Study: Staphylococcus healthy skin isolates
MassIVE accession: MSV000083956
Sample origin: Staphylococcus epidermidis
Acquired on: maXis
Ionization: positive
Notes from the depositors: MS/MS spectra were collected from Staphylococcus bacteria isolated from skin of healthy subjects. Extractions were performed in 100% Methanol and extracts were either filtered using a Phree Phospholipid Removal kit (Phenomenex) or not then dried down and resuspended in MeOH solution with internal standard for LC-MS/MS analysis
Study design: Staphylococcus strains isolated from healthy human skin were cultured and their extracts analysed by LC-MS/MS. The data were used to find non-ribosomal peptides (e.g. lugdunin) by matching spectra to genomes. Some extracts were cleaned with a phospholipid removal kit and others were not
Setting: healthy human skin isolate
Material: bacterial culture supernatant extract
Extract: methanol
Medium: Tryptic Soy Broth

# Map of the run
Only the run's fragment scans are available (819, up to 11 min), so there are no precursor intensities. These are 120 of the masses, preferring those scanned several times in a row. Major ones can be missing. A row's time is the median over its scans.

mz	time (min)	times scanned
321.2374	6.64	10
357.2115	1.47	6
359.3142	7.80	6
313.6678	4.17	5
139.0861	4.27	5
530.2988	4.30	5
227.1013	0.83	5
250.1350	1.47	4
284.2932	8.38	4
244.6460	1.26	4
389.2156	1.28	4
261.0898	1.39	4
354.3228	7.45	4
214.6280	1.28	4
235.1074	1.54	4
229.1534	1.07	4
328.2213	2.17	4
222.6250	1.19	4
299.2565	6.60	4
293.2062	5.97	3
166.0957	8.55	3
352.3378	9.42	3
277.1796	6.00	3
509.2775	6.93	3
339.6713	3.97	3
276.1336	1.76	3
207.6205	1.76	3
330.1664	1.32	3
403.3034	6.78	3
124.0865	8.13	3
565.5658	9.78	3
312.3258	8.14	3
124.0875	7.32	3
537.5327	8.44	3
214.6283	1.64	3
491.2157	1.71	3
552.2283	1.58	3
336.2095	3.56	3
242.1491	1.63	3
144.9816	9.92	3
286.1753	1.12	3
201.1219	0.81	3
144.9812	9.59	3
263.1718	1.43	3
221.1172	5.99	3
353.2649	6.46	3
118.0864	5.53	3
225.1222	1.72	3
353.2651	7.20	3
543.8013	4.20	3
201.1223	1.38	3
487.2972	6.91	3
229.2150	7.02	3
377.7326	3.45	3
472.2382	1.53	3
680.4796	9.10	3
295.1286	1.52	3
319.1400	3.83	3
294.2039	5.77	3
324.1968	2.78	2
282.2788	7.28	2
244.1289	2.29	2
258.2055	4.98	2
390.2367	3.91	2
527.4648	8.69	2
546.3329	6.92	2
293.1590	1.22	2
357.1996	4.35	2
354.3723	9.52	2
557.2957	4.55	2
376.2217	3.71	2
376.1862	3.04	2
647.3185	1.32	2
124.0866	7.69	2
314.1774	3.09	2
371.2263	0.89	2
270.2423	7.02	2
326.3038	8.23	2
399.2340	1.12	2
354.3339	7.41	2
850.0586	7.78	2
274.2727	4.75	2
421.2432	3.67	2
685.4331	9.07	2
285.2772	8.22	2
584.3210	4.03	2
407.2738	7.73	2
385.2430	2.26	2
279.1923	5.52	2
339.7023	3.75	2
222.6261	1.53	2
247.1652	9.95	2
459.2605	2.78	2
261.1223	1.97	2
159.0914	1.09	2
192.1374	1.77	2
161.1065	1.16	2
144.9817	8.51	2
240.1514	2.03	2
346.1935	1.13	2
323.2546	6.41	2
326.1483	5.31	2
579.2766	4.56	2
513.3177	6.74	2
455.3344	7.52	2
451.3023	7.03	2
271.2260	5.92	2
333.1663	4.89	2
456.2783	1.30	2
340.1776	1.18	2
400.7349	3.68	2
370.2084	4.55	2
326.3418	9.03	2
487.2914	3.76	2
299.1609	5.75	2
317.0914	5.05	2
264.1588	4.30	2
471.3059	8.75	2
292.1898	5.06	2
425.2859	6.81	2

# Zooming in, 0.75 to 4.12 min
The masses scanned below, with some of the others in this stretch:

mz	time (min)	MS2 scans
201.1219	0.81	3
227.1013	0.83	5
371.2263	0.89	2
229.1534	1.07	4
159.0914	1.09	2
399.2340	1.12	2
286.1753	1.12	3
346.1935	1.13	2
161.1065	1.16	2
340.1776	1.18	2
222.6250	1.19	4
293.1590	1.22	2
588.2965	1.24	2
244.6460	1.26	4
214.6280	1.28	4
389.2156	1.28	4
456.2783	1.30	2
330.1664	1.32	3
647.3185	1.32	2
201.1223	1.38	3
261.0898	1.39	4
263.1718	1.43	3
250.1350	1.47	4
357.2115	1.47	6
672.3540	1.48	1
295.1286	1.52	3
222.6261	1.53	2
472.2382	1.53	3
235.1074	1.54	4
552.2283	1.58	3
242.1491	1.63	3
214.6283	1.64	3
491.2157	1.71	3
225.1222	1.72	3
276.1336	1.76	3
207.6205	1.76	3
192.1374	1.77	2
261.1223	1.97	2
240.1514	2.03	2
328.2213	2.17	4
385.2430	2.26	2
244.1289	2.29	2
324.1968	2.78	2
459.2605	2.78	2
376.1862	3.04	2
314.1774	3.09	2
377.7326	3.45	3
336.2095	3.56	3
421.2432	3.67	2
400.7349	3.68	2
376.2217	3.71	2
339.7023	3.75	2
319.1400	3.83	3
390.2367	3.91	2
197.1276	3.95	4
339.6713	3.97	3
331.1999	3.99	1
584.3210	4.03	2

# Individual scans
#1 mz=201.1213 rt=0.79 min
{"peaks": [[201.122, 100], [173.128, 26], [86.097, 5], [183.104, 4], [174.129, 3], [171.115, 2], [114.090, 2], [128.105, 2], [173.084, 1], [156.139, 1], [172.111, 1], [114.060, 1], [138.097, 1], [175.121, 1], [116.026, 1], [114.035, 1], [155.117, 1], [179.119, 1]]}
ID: Likely formula C9H16N2O3 ([M+H]+, ion C9H17N2O3+). Confidence 0.88. Class: Carboxylic acids and derivatives. This scan alone may not settle the call.
Peak formulas, by exact mass:
- 201.122: C9H17N2O3+ precursor
- 173.128: C8H17N2O2+ loss of CO
- 128.105: C7H14NO+ loss of C2H3NO2
- 114.090: C6H12NO+ loss of C3H5NO2
- 86.097: C5H12N+

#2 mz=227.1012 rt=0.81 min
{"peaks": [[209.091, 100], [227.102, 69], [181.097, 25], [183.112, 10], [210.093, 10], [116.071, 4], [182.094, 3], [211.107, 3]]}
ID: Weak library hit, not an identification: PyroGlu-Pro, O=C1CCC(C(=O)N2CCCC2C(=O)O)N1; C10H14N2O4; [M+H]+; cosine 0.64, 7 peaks. Ranked ion formulas (unconfirmed): C10H15N2O4+ 0.94. Top candidate: [M+H]+ of C10H14N2O4. If C10H15N2O4+: peaks explained: 209.091 C10H13N2O3+, 183.112 C9H15N2O2+, 181.097 C9H13N2O2+, 116.071 C5H10NO2+. Precursor loses H2O to 209.091, CO2 to 183.112, CH2O2 to 181.097.

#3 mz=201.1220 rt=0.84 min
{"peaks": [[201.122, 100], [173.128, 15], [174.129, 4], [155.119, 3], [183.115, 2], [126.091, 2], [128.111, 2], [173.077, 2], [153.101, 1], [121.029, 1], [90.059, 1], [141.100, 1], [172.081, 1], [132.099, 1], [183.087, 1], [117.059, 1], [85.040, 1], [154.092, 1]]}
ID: Ion formula probably C9H17N2O3+. Confidence 0.80.
Peak formulas, by exact mass:
- 201.122: C9H17N2O3+ precursor
- 183.115: C9H15N2O2+ loss of H2O
- 173.128: C8H17N2O2+ loss of CO
- 155.119: C8H15N2O+ loss of CH2O2
- 153.101: C8H13N2O+ loss of CH4O2
- 126.091: C7H12NO+ loss of C2H5NO2
- 85.040: C3H5N2O+
Possible structures for C9H16N2O3 [M+H]+ (probability):
- CC(C)CC1N=C(O)C(CO)N=C1O (0.14)
- Cyclo-(Ile-Ser), CCC(C)C1NC(=O)C(CO)NC1=O (0.03)
- none of these (0.83)

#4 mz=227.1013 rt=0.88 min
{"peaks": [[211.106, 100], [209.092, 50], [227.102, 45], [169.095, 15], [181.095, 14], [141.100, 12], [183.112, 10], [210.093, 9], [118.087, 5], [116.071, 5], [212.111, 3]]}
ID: Ion formula probably C10H15N2O4+.

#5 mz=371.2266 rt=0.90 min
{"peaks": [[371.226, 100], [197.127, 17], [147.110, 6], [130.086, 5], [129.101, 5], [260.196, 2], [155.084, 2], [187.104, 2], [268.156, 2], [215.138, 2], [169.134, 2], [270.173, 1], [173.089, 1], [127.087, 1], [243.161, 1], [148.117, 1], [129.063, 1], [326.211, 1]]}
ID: Likely formula C17H30N4O5 ([M+H]+, ion C17H31N4O5+). Confidence 0.78.
Peak formulas, by exact mass:
- 371.226: C17H31N4O5+ precursor
- 268.156: C14H22NO4+
- 260.196: C12H26N3O3+
- 215.138: C10H19N2O3+
- 197.127: C10H17N2O2+
- 169.134: C9H17N2O+
- 155.084: C12H11+
- 130.086: C6H12NO2+
- 129.101: C6H13N2O+
- 127.087: C6H11N2O+
Possible structures for C17H30N4O5 [M+H]+ (probability):
- Pyroglutamylisoleucyllysine, CCC(C)C(NC(=O)C1CCC(=O)N1)C(=O)NC(CCCCN)C(=O)O (0.11)
- PyroGlu-Leu-Lys, CC(C)CC(NC(=O)C1CCC(=O)N1)C(=O)NC(CCCCN)C(=O)O (0.11)
- none of these (0.78)

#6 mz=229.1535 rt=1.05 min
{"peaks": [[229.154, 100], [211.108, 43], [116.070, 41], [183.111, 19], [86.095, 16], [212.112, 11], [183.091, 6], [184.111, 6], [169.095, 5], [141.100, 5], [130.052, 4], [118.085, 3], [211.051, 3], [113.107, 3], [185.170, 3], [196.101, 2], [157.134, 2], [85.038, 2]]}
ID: Ion formula probably C11H21N2O3+. Confidence 0.69.
Peak formulas, by exact mass:
- 229.154: C11H21N2O3+ precursor
- 183.111: C9H15N2O2+ loss of C2H6O
- 169.095: C8H13N2O2+ loss of C3H8O
- 157.134: C8H17N2O+ loss of C3H4O2
- 118.085: C5H12NO2+
- 116.070: C5H10NO2+
- 113.107: C6H13N2+
- 86.095: C5H12N+
- 85.038: C3H5N2O+
Possible structures for C11H20N2O3 [M+H]+ (probability):
- H-Ile-Pro-OH, CCC(C)C(N)C(=O)N1CCCC1C(=O)O (0.12)
- Leucylproline, CC(C)CC(N)C(=O)N1CCCC1C(=O)O (0.11)
- none of these (0.77)

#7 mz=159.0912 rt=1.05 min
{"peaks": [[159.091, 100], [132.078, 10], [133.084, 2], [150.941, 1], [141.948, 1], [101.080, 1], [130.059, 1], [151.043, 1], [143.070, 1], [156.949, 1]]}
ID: Ion formula probably C10H11N2+.

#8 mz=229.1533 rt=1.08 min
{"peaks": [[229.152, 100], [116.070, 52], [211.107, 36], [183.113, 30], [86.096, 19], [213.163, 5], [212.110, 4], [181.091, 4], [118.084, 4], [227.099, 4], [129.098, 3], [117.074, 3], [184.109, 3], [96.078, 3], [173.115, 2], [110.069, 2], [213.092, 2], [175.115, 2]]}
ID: Likely formula C11H20N2O3 ([M+H]+, ion C11H21N2O3+). This scan alone may not settle the call. Confidence 0.90.
Peak formulas, by exact mass:
- 229.152: C11H21N2O3+ precursor
- 183.113: C9H15N2O2+ loss of C2H6O
- 116.070: C5H10NO2+
- 86.096: C5H12N+
Possible structures for C11H20N2O3 [M+H]+ (probability):
- Leucylproline, CC(C)CC(N)C(=O)N1CCCC1C(=O)O (0.27)
- H-Ile-Pro-OH, CCC(C)C(N)C(=O)N1CCCC1C(=O)O (0.14)
- none of these (0.59)

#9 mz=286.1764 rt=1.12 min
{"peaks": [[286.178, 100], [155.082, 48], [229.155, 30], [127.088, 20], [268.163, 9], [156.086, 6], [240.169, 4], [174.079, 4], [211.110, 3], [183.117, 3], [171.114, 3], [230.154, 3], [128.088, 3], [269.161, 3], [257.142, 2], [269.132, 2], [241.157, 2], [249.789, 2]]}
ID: Likely formula C13H23N3O4 ([M+H]+, ion C13H24N3O4+). Confidence 0.93. Class: Carboxylic acids and derivatives. This scan alone may not settle the call.
Peak formulas, by exact mass:
- 286.178: C13H24N3O4+ precursor
- 268.163: C13H22N3O3+ loss of H2O
- 240.169: C12H22N3O2+ loss of CH2O2
- 229.155: C11H21N2O3+ loss of C2H3NO
- 171.114: C8H15N2O2+
- 155.082: C7H11N2O2+
Possible structures for C13H23N3O4 [M+H]+ (probability):
- Gly-Leu-Pro, CC(C)CC(NC(=O)CN)C(=O)N1CCCC1C(=O)O (0.15)
- Gly-Ile-Pro, CCC(C)C(NC(=O)CN)C(=O)N1CCCC1C(=O)O (0.06)
- none of these (0.79)

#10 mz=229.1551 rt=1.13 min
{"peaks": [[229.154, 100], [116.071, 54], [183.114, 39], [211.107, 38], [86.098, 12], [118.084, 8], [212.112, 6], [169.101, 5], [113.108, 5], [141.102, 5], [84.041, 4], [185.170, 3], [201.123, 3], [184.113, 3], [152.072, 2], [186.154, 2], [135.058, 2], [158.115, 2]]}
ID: Ion formula probably C11H21N2O3+. Confidence 0.69.
Peak formulas, by exact mass:
- 229.154: C11H21N2O3+ precursor
- 201.123: C9H17N2O3+ loss of C2H4
- 183.114: C9H15N2O2+ loss of C2H6O
- 152.072: C8H10NO2+
- 141.102: C7H13N2O+ loss of C4H8O2
- 116.071: C5H10NO2+
- 113.108: C6H13N2+
- 86.098: C5H12N+
Possible structures for C11H20N2O3 [M+H]+ (probability):
- H-Ile-Pro-OH, CCC(C)C(N)C(=O)N1CCCC1C(=O)O (0.12)
- Leucylproline, CC(C)CC(N)C(=O)N1CCCC1C(=O)O (0.11)
- none of these (0.77)

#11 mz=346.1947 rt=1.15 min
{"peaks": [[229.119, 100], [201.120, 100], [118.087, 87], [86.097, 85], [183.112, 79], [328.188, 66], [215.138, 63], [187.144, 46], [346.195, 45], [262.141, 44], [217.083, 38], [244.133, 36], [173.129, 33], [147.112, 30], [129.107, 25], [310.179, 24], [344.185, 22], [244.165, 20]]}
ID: Ion formula probably C15H28N3O6+. Confidence 0.57.
Peak formulas, by exact mass:
- 346.195: C15H28N3O6+ precursor
- 328.188: C15H26N3O5+ loss of H2O
- 310.179: C15H24N3O4+ loss of 2 H2O
- 244.165: C11H22N3O3+
- 229.119: C10H17N2O4+
- 215.138: C10H19N2O3+
- 187.144: C9H19N2O2+
- 183.112: C9H15N2O2+
- 173.129: C8H17N2O2+
- 147.112: C6H15N2O2+
- 118.087: C5H12NO2+
- 86.097: C5H12N+
Possible structures for C15H27N3O6 [M+H]+ (probability):
- Leu-Asp-Val, CC(C)CC(N)C(=O)NC(CC(=O)O)C(=O)NC(C(=O)O)C(C)C (0.19)
- Asp-Leu-Val, CC(C)CC(NC(=O)C(N)CC(=O)O)C(=O)NC(C(=O)O)C(C)C (0.07)
- Asp-Ile-Val, CCC(C)C(NC(=O)C(N)CC(=O)O)C(=O)NC(C(=O)O)C(C)C (0.06)
- Ile-Asp-Val, CCC(C)C(N)C(=O)NC(CC(=O)O)C(=O)NC(C(=O)O)C(C)C (0.05)
- none of these (0.63)

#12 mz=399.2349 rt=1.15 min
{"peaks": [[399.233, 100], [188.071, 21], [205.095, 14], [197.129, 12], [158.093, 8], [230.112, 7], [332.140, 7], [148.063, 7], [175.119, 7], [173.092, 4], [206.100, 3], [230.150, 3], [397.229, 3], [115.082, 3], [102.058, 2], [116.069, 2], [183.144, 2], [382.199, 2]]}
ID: Ion formula probably C17H31N6O5+. The call may need more than this one scan. Confidence 0.60.
Peak formulas, by exact mass:
- 230.150: C10H20N3O3+
- 230.112: C9H16N3O4+
- 197.129: C10H17N2O2+
- 188.071: C11H10NO2+
- 175.119: C6H15N4O2+
- 173.092: C7H13N2O3+
- 158.093: C6H12N3O2+
- 116.069: C5H10NO2+

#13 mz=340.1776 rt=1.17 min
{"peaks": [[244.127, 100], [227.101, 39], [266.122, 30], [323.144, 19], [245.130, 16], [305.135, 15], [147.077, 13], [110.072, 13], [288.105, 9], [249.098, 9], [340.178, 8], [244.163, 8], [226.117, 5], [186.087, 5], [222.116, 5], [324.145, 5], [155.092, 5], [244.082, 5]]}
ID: Ion formula probably C18H22N5O2+. This scan alone may not settle the call. Much of the strong signal is not assigned to this ion.

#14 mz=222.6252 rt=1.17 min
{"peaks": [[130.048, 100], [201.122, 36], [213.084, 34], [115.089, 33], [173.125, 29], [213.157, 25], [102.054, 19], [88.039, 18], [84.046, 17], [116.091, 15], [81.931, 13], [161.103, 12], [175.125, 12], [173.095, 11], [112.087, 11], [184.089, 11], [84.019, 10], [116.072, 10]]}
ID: Not annotated.

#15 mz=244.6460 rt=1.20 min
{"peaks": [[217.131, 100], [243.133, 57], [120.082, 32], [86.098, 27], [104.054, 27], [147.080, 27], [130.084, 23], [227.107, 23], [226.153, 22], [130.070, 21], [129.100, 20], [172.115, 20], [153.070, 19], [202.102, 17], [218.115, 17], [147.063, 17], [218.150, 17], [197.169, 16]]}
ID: Unassigned.

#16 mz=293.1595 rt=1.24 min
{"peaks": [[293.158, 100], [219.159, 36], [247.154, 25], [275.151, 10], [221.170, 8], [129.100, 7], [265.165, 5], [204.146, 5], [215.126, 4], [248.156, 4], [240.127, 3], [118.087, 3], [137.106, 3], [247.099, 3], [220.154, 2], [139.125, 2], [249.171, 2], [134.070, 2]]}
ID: Ion formula probably C14H21N4O3+. This scan alone may not settle the call. Confidence 0.75.
Peak formulas, by exact mass:
- 293.158: C14H21N4O3+ precursor
- 275.151: C14H19N4O2+ loss of H2O
- 265.165: C13H21N4O2+ loss of CO
- 249.171: C13H21N4O+ loss of CO2
- 247.154: C13H19N4O+ loss of CH2O2
- 219.159: C12H19N4+ loss of C2H2O3
- 137.106: C8H13N2+
- 134.070: C7H8N3+
- 118.087: C5H12NO2+

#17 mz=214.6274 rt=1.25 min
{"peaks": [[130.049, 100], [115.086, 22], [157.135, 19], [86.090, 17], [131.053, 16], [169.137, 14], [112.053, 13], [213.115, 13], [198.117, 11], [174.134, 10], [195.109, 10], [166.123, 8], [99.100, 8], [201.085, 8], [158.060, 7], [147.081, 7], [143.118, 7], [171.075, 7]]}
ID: No confident match or formula.

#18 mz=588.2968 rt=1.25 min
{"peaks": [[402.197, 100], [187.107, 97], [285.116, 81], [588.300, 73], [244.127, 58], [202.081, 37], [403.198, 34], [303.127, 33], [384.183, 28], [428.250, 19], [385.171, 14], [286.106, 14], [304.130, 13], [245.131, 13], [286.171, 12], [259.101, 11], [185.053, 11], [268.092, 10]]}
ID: Ion formula probably C24H42N7O10+. Confidence 0.78.
Peak formulas, by exact mass:
- 588.300: C24H42N7O10+ precursor
- 286.171: C8H24N5O6+
- 187.107: C8H15N2O3+

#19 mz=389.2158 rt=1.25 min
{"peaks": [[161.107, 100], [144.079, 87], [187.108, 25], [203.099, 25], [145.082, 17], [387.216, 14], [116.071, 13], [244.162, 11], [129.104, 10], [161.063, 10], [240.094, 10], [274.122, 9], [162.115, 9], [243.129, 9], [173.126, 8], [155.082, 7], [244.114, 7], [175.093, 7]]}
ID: Low-mass fragments fit 129.104 C6H13N2O+, 116.071 C5H10NO2+.

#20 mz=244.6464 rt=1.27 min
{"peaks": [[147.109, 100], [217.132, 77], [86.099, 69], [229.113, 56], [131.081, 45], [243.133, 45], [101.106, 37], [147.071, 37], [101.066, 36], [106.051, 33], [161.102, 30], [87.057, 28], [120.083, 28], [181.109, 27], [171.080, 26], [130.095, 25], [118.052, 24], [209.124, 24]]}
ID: Unknown.

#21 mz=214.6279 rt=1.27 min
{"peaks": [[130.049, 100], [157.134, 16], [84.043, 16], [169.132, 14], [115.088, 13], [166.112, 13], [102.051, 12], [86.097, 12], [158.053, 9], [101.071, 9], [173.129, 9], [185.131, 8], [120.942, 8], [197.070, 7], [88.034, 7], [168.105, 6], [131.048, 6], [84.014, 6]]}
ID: No confident match or formula.

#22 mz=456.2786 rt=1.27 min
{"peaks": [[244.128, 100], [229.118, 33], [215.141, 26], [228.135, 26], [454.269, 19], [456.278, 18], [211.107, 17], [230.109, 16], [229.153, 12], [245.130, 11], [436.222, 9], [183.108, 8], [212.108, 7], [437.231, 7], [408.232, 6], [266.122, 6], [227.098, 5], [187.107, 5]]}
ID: Ion formula probably C21H38N5O6+. Confidence 0.66.
Peak formulas, by exact mass:
- 456.278: C21H38N5O6+ precursor
- 229.153: C11H21N2O3+
- 229.118: C10H17N2O4+
- 228.135: C10H18N3O3+
- 227.098: C5H15N4O6+
- 211.107: C10H15N2O3+
- 187.107: C8H15N2O3+
- 183.108: C4H15N4O4+

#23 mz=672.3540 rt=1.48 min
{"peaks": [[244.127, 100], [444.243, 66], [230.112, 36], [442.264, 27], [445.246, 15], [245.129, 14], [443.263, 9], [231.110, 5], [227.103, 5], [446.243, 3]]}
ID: Likely formula C29H49N7O11 ([M+H]+, ion C29H50N7O11+). Confidence 0.73.

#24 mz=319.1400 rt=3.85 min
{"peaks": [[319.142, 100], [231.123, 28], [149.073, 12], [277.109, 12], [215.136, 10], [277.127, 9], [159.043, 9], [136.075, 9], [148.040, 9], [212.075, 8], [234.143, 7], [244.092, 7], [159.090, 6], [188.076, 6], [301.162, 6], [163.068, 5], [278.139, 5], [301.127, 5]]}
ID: Ion formula probably C15H19N4O4+. The call may need more than this one scan. Confidence 0.57.
Peak formulas, by exact mass:
- 319.142: C15H19N4O4+ precursor
- 301.127: C15H17N4O3+ loss of H2O
- 277.127: C13H17N4O3+ loss of C2H2O
- 231.123: C12H15N4O+ loss of C3H4O3
- 159.090: C10H11N2+
- 148.040: C8H6NO2+
- 136.075: C8H10NO+

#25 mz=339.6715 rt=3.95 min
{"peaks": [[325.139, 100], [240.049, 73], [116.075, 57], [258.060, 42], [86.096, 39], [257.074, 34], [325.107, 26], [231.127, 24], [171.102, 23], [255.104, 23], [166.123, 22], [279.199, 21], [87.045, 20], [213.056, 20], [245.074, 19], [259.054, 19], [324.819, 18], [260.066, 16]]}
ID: Low-mass fragments fit 87.045 C4H7O2+, 86.096 C5H12N+. Often a marker: 86.096 (leucine or isoleucine immonium); isomers are possible.

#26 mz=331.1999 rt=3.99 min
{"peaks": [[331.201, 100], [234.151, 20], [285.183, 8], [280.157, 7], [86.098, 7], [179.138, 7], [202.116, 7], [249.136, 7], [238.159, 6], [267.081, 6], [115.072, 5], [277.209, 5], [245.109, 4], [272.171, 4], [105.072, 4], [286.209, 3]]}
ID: Ranked ion formulas (unconfirmed): C19H27N2O3+ 0.25. Low-mass fragments fit 86.098 C5H12N+. Often a marker: 86.098 (leucine or isoleucine immonium); isomers are possible.

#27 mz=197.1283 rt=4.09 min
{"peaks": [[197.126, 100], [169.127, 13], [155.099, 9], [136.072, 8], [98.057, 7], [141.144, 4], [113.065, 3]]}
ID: Ion formula probably C10H17N2O2+. This scan alone may not settle the call.

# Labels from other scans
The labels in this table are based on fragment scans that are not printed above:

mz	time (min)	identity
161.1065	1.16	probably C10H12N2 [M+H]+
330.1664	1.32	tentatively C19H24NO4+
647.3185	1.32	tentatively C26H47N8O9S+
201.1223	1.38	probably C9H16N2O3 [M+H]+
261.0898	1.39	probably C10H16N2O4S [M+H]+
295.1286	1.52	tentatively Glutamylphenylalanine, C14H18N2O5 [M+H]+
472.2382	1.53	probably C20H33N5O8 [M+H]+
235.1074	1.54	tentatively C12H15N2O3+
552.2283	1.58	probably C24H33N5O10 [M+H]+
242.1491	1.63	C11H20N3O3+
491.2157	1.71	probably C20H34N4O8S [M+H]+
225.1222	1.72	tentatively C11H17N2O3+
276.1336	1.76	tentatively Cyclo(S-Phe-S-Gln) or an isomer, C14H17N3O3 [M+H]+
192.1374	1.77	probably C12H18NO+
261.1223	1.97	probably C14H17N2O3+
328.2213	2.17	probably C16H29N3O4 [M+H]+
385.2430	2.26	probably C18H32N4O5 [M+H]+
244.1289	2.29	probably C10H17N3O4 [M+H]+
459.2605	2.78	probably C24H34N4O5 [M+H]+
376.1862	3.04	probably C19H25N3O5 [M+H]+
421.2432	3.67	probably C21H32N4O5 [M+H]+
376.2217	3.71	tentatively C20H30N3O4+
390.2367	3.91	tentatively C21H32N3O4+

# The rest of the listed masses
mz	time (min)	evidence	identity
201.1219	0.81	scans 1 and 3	probably C9H16N2O3 [M+H]+
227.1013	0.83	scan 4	tentatively C10H15N2O4+
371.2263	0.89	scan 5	probably C17H30N4O5 [M+H]+
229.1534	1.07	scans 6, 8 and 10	probably C11H20N2O3 [M+H]+
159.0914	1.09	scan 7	tentatively C10H11N2+
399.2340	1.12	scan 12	tentatively C17H31N6O5+
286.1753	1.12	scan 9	probably C13H23N3O4 [M+H]+
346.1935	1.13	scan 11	tentatively C15H28N3O6+
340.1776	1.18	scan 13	tentatively C18H22N5O2+ (the spectrum may be mixed)
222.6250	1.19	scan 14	unknown
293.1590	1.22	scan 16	tentatively C14H21N4O3+
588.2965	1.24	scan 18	tentatively C24H42N7O10+
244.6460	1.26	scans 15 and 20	unknown
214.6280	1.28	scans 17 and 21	unknown
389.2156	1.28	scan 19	unknown
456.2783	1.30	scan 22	tentatively C21H38N5O6+
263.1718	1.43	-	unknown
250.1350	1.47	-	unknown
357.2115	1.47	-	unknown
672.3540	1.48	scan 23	probably C29H49N7O11 [M+H]+
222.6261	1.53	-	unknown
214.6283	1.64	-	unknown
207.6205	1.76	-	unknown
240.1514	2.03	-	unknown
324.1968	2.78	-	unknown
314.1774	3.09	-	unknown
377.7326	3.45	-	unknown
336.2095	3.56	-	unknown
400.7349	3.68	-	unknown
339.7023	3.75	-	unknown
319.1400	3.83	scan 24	tentatively C15H19N4O4+
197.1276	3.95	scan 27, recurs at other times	tentatively C10H17N2O2+ (perhaps background, or a peak's tail)
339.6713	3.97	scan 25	unknown
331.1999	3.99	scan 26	unknown
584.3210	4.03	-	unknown